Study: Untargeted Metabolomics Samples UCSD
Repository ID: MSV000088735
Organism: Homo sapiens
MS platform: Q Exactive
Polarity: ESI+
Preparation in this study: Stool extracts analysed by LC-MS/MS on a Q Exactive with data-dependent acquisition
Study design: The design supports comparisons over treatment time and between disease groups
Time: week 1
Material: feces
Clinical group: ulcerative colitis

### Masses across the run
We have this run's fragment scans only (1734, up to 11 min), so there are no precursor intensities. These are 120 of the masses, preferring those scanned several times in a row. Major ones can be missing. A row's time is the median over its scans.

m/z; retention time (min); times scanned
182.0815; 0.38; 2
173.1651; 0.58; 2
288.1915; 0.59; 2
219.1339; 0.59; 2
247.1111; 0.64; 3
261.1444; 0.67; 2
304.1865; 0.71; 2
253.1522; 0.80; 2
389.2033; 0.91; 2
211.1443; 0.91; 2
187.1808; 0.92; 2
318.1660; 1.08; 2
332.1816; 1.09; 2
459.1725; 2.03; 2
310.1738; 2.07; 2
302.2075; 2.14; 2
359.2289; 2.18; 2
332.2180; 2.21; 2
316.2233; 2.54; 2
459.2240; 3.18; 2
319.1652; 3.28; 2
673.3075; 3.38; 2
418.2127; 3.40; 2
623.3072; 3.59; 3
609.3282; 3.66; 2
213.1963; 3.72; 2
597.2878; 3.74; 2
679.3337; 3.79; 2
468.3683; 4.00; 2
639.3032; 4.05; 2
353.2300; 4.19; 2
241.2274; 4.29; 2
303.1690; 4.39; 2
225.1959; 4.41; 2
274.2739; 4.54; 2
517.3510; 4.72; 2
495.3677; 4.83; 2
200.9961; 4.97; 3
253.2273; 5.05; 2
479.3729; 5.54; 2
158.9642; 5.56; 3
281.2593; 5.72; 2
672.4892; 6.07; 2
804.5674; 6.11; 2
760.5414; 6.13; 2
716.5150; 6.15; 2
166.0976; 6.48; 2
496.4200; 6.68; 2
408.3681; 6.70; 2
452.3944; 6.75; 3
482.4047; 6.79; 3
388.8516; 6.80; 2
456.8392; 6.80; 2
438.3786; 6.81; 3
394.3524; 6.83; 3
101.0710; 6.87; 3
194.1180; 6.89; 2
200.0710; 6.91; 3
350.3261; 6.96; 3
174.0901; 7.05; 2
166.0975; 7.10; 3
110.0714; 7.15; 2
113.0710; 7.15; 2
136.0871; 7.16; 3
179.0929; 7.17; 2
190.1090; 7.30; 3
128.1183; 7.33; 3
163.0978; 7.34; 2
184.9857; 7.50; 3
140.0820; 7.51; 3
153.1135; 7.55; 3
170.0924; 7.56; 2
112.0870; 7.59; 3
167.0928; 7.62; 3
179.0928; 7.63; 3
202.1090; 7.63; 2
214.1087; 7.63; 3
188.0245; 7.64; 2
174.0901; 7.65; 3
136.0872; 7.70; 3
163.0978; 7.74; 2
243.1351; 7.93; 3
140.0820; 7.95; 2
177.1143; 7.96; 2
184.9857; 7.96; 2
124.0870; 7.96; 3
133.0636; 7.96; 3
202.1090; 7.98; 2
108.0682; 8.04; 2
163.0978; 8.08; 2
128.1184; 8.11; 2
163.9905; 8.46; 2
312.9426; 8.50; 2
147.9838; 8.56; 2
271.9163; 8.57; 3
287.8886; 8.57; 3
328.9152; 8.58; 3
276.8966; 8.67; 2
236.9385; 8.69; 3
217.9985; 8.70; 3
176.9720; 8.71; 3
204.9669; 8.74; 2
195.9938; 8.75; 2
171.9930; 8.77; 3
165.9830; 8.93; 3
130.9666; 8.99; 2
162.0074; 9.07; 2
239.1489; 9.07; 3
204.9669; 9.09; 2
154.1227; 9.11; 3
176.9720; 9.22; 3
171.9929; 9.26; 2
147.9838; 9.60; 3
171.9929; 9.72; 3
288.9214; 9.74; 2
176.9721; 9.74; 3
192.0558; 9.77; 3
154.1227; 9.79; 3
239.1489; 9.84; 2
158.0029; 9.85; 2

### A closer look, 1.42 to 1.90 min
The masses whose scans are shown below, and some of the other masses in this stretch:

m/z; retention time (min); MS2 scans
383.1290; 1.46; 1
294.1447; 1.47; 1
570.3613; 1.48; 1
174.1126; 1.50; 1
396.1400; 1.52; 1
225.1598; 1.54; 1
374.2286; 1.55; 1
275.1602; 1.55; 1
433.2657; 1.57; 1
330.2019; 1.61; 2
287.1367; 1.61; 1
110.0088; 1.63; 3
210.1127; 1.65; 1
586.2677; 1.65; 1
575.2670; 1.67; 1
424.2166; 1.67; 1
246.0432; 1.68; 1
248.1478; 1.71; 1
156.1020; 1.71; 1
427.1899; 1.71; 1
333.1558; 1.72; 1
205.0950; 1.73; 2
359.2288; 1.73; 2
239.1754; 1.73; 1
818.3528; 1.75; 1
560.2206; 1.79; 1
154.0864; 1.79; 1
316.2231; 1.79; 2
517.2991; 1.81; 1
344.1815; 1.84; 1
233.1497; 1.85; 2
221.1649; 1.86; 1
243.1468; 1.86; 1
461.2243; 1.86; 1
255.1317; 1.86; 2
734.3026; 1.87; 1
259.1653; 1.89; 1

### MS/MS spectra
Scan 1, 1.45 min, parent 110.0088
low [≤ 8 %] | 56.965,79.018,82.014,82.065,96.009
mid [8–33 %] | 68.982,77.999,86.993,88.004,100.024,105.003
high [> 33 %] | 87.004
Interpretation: Likely magnesium adduct ion: MgC3H4NO2+. Estimated probability 0.94.

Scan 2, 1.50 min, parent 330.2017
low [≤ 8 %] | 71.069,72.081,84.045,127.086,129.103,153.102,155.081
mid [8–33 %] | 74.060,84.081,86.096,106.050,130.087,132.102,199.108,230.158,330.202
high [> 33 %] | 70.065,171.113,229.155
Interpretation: C15H28N3O5+; most likely C15H27N3O5 as [M+H]+. No structure assigned. Estimated probability 0.99. Class: Carboxylic acids and derivatives.
Annotated peaks:
  330.202: C15H28N3O5+ precursor
  229.155: C11H21N2O3+
  199.108: C9H15N2O3+
  171.113: C8H15N2O2+
  155.081: C7H11N2O2+
  153.102: C8H13N2O+
  132.102: C6H14NO2+
  130.087: C6H12NO2+
  129.103: C6H13N2O+
  127.086: C6H11N2O+
  106.050: C3H8NO3+
  86.096: C5H12N+
  84.081: C5H10N+
  84.045: C4H6NO+
  74.060: C3H8NO+
  72.081: C4H10N+
  70.065: C4H8N+
Structure candidates for C15H27N3O5 [M+H]+, most likely first:
  Thr-Pro-Ile, CCC(C)C(NC(=O)C1CCCN1C(=O)C(N)C(C)O)C(=O)O 27%
  Thr-Pro-Leu, CC(C)CC(NC(=O)C1CCCN1C(=O)C(N)C(C)O)C(=O)O 15%
  something else 58%

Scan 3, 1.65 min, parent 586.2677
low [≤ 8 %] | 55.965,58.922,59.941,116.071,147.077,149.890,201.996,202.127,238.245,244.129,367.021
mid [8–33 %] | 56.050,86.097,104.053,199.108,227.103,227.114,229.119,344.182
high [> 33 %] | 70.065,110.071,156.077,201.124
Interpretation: By mass alone: 156.077 C6H10N3O2+, 116.071 C5H10NO2+, 110.071 C5H8N3+, 86.097 C5H12N+, 70.065 C4H8N+, 56.050 C3H6N+. Commonly read as 110.071 (histidine immonium), 70.065 (proline immonium), though other structures fit. Formula: undetermined. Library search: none.

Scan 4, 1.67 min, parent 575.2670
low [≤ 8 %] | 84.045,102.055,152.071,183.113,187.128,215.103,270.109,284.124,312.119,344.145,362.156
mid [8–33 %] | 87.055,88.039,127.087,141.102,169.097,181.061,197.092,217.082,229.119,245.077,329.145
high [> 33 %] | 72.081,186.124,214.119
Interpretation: C23H39N6O11+; most likely C23H38N6O11 as [M+H]+. No structure assigned. Estimated probability 0.99. Class: Polypeptides.
Annotated peaks:
  362.156: C14H24N3O8+
  344.145: C14H22N3O7+
  312.119: C13H18N3O6+
  284.124: C12H18N3O5+
  270.109: C11H16N3O5+
  245.077: C9H13N2O6+
  229.119: C10H17N2O4+
  217.082: C8H13N2O5+
  215.103: C9H15N2O4+
  214.119: C9H16N3O3+
  197.092: C9H13N2O3+
  186.124: C8H16N3O2+
  183.113: C9H15N2O2+
  181.061: C8H9N2O3+
  169.097: C8H13N2O2+
  152.071: C8H10NO2+
  141.102: C7H13N2O+
  127.087: C6H11N2O+
  102.055: C4H8NO2+
  88.039: C3H6NO2+
  87.055: C3H7N2O+
  84.045: C4H6NO+
  72.081: C4H10N+
Structure candidates for C23H38N6O11 [M+H]+, most likely first:
  CC(C)C(NC(=O)C(CCC(=O)O)NC(=O)C(CC(=O)O)NC(=O)C(NC(=O)C(N)CC(N)=O)C(C)C)C(=O)O (in silico) 21%
  something else 79%

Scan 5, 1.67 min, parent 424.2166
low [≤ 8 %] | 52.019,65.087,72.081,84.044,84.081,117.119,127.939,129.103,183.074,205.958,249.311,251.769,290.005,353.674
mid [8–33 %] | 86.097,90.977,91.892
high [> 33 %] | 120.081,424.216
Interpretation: C17H31N5NaO6+; most likely C17H31N5O6 as [M+Na]+. No structure assigned. Another ion of the same compound would help confirm this. Estimated probability 0.85.
Annotated peaks:
  424.216: C17H31N5NaO6+ precursor
  183.074: C6H12N2NaO3+
  129.103: C6H13N2O+
  120.081: C8H10N+
  86.097: C5H12N+
  84.081: C5H10N+
  84.044: C4H6NO+
  72.081: C4H10N+
  52.019: C3H2N+

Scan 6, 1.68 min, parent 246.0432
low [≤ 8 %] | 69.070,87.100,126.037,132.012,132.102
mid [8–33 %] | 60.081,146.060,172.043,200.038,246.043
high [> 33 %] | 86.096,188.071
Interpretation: Mass differences fit CH2O2 to 200.038, C2H2O3 to 172.043. By mass alone: 60.081 C3H10N+. Formula: undetermined. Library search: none.

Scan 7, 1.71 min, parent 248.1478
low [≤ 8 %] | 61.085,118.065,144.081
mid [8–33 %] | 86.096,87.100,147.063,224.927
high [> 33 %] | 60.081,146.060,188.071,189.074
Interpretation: [M]+ of C14H19N2O2; best candidate, uncertain: Hypaphorine, C[N+](C)(C)C(Cc1c[nH]c2ccccc12)C(=O)O. The selected precursor is its M+1 isotope peak. Estimated probability 0.68.

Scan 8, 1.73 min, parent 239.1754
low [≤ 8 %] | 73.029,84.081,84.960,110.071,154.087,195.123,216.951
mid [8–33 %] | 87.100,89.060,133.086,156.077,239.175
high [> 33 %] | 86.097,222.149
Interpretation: Composition C13H23N2O2+; not identified further. Estimated probability 0.98.
Annotated peaks:
  239.175: C13H23N2O2+ precursor
  222.149: C13H20NO2+ (loss of NH3)
  154.087: C8H12NO2+ (loss of C5H11N)
  86.097: C5H12N+
  84.081: C5H10N+
  73.029: C3H5O2+

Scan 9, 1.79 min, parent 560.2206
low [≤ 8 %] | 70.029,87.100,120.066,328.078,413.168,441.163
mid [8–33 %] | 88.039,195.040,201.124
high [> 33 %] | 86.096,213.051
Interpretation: By mass alone: 88.039 C3H6NO2+, 86.096 C5H12N+, 70.029 C3H4NO+. Commonly read as 86.096 (leucine or isoleucine immonium), though other structures fit. Formula: undetermined. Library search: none.

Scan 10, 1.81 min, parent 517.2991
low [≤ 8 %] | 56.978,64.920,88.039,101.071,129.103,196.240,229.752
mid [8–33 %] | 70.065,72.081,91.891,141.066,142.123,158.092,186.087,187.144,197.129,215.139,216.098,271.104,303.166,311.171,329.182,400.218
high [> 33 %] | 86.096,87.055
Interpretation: C22H41N6O8+; most likely C22H40N6O8 as [M+H]+. No structure assigned. Estimated probability 0.91.
Annotated peaks:
  400.218: C17H30N5O6+
  329.182: C14H25N4O5+
  303.166: C12H23N4O5+
  271.104: C10H15N4O5+
  216.098: C8H14N3O4+
  215.139: C10H19N2O3+
  197.129: C10H17N2O2+
  187.144: C9H19N2O2+
  186.087: C7H12N3O3+
  158.092: C6H12N3O2+
  142.123: C8H16NO+
  141.066: C6H9N2O2+
  129.103: C6H13N2O+
  101.071: C4H9N2O+
  88.039: C3H6NO2+
  87.055: C3H7N2O+
  86.096: C5H12N+
  72.081: C4H10N+
  70.065: C4H8N+
Structure candidates for C22H40N6O8 [M+H]+, most likely first:
  CC(C)CC(N)C(=O)NC(C(=O)NC(CC(N)=O)C(=O)NC(C)C(=O)NC(C(=O)O)C(C)C)C(C)O (in silico) 10%
  something else 90%

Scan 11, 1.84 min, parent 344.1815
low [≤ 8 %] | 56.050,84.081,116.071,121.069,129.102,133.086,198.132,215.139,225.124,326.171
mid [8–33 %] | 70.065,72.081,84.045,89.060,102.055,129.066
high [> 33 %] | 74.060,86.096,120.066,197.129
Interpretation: Composition C15H26N3O6+; not identified further. Estimated probability 1.00.
Annotated peaks:
  326.171: C15H24N3O5+ (loss of H2O)
  225.124: C11H17N2O3+
  215.139: C10H19N2O3+
  197.129: C10H17N2O2+
  133.086: C6H13O3+
  129.102: C6H13N2O+
  129.066: C5H9N2O2+
  120.066: C4H10NO3+
  116.071: C5H10NO2+
  102.055: C4H8NO2+
  89.060: C4H9O2+
  86.096: C5H12N+
  84.081: C5H10N+
  84.045: C4H6NO+
  74.060: C3H8NO+
  72.081: C4H10N+
  70.065: C4H8N+
  56.050: C3H6N+

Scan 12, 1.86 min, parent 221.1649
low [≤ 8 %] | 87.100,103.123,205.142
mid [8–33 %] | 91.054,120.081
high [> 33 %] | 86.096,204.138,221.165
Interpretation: C13H21N2O+; most likely C13H20N2O as [M+H]+. No structure assigned. Estimated probability 0.99. Class: Benzene and substituted derivatives.
Annotated peaks:
  221.165: C13H21N2O+ precursor
  204.138: C13H18NO+ (loss of NH3)
  120.081: C8H10N+
  103.123: C5H15N2+
  91.054: C7H7+
  86.096: C5H12N+
Structure candidates for C13H20N2O [M+H]+, most likely first:
  N-(5-aminopentyl)-2-phenylacetamide, NCCCCCNC(=O)Cc1ccccc1 (in silico) 23%
  something else 77%

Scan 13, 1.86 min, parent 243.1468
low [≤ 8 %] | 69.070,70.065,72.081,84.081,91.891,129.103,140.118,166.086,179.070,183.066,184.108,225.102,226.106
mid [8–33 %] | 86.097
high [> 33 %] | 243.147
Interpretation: Comes out with scan 12, and the two masses fit one molecule, C13H20N2O, as [M+H]+ there and [M+Na]+ here. So this ion is probably C13H20N2NaO+.
Annotated peaks:
  243.147: C13H20N2NaO+ precursor
  129.103: C6H13N2O+
  86.097: C5H12N+
  84.081: C5H10N+
  72.081: C4H10N+
  70.065: C4H8N+
  69.070: C5H9+

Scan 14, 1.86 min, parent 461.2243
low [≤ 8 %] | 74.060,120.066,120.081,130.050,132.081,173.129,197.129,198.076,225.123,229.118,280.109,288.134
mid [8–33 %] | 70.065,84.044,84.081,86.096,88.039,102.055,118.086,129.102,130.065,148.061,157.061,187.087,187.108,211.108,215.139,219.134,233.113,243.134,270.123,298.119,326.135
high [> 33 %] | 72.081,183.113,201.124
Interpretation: C19H33N4O9+; most likely C19H32N4O9 as [M+H]+. No structure assigned. Estimated probability 0.95. Class: Polypeptides.
Annotated peaks:
  326.135: C14H20N3O6+
  298.119: C16H16N3O3+
  243.134: C11H19N2O4+
  233.113: C9H17N2O5+
  229.118: C10H17N2O4+
  225.123: C11H17N2O3+
  219.134: C9H19N2O4+
  215.139: C10H19N2O3+
  211.108: C10H15N2O3+
  201.124: C9H17N2O3+
  198.076: C9H12NO4+
  197.129: C10H17N2O2+
  187.108: C8H15N2O3+
  187.087: C11H11N2O+
  183.113: C9H15N2O2+
  173.129: C8H17N2O2+
  157.061: C6H9N2O3+
  148.061: C5H10NO4+
  132.081: C9H10N+
  130.065: C9H8N+
  130.050: C5H8NO3+
  129.102: C6H13N2O+
  120.081: C8H10N+
  120.066: C4H10NO3+
  118.086: C5H12NO2+
  102.055: C4H8NO2+
  88.039: C3H6NO2+
  86.096: C5H12N+
  84.081: C5H10N+
  84.044: C4H6NO+
  74.060: C3H8NO+
  72.081: C4H10N+
  70.065: C4H8N+
Structure candidates for C19H32N4O9 [M+H]+, most likely first:
  CC(C)C(NC(=O)C(CC(=O)O)NC(=O)C(NC(=O)C(N)CCC(=O)O)C(C)C)C(=O)O (in silico) 17%
  something else 83%

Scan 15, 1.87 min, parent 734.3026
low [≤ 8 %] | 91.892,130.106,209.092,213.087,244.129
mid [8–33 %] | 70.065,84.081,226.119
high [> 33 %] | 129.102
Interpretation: C29H48N7O13S+; most likely C29H47N7O13S as [M+H]+. No structure assigned. Estimated probability 0.92. Class: Polypeptides.
Annotated peaks:
  244.129: C10H18N3O4+
  226.119: C10H16N3O3+
  213.087: C9H13N2O4+
  209.092: C10H13N2O3+
  129.102: C6H13N2O+
  84.081: C5H10N+
  70.065: C4H8N+
Structure candidates for C29H47N7O13S [M+H]+, most likely first:
  CSCCC(NC(=O)C(CC(=O)O)NC(=O)C1CCCN1C(=O)C(CCC(=O)O)NC(=O)C(CCCCN)NC(=O)C(N)CC(=O)O)C(=O)O (in silico) 10%
  CSCCC(NC(=O)C(CC(=O)O)NC(=O)C1CCCN1C(=O)C(CCC(=O)O)NC(=O)C(CC(=O)O)NC(=O)C(N)CCCCN)C(=O)O (in silico) 4%
  something else 86%

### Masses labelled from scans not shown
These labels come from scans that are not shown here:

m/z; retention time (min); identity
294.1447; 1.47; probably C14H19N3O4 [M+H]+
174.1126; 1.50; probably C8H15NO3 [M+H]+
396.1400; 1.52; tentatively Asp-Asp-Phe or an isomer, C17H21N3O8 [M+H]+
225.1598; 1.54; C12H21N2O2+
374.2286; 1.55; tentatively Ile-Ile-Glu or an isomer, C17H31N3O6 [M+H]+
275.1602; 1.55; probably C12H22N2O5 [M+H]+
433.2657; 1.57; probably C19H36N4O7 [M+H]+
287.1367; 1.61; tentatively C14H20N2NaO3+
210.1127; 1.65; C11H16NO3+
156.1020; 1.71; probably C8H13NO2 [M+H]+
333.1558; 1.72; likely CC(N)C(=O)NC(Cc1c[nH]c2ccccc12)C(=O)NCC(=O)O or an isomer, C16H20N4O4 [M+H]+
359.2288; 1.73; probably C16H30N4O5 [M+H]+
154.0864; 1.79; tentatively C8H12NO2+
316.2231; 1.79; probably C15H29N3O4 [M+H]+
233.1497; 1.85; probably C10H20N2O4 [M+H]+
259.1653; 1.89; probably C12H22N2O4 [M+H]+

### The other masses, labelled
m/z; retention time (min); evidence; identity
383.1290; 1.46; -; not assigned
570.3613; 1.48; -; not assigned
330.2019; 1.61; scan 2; probably C15H27N3O5 [M+H]+
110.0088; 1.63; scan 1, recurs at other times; probably a magnesium adduct ion (perhaps background, or a peak's tail)
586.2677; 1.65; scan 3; not assigned
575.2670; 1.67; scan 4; probably C23H38N6O11 [M+H]+
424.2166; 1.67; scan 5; probably C17H31N5O6 [M+Na]+
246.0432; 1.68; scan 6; not assigned
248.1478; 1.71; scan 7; perhaps an isotope peak of C14H19N2O2+
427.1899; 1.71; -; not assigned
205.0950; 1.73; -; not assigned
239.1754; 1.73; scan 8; C13H23N2O2+
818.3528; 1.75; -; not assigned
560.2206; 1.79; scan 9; not assigned
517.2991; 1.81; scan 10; probably C22H40N6O8 [M+H]+
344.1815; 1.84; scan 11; C15H26N3O6+
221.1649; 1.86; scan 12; probably C13H20N2O [M+H]+
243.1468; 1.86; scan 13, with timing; probably [M+Na]+ of the molecule that gives 221.1649 (C13H20N2O)
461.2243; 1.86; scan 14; probably C19H32N4O9 [M+H]+
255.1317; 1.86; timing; probably [M+Na]+ of the molecule that gives 233.1497 (C10H20N2O4)
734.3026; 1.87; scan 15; probably C29H47N7O13S [M+H]+

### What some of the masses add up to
- At 1.85 min, 2 masses probably come from one molecule, C10H20N2O4: 233.1497 [M+H]+ and 255.1317 [M+Na]+.
- At 1.86 min, 2 masses probably come from one molecule, C13H20N2O: 221.1649 [M+H]+ and 243.1468 [M+Na]+.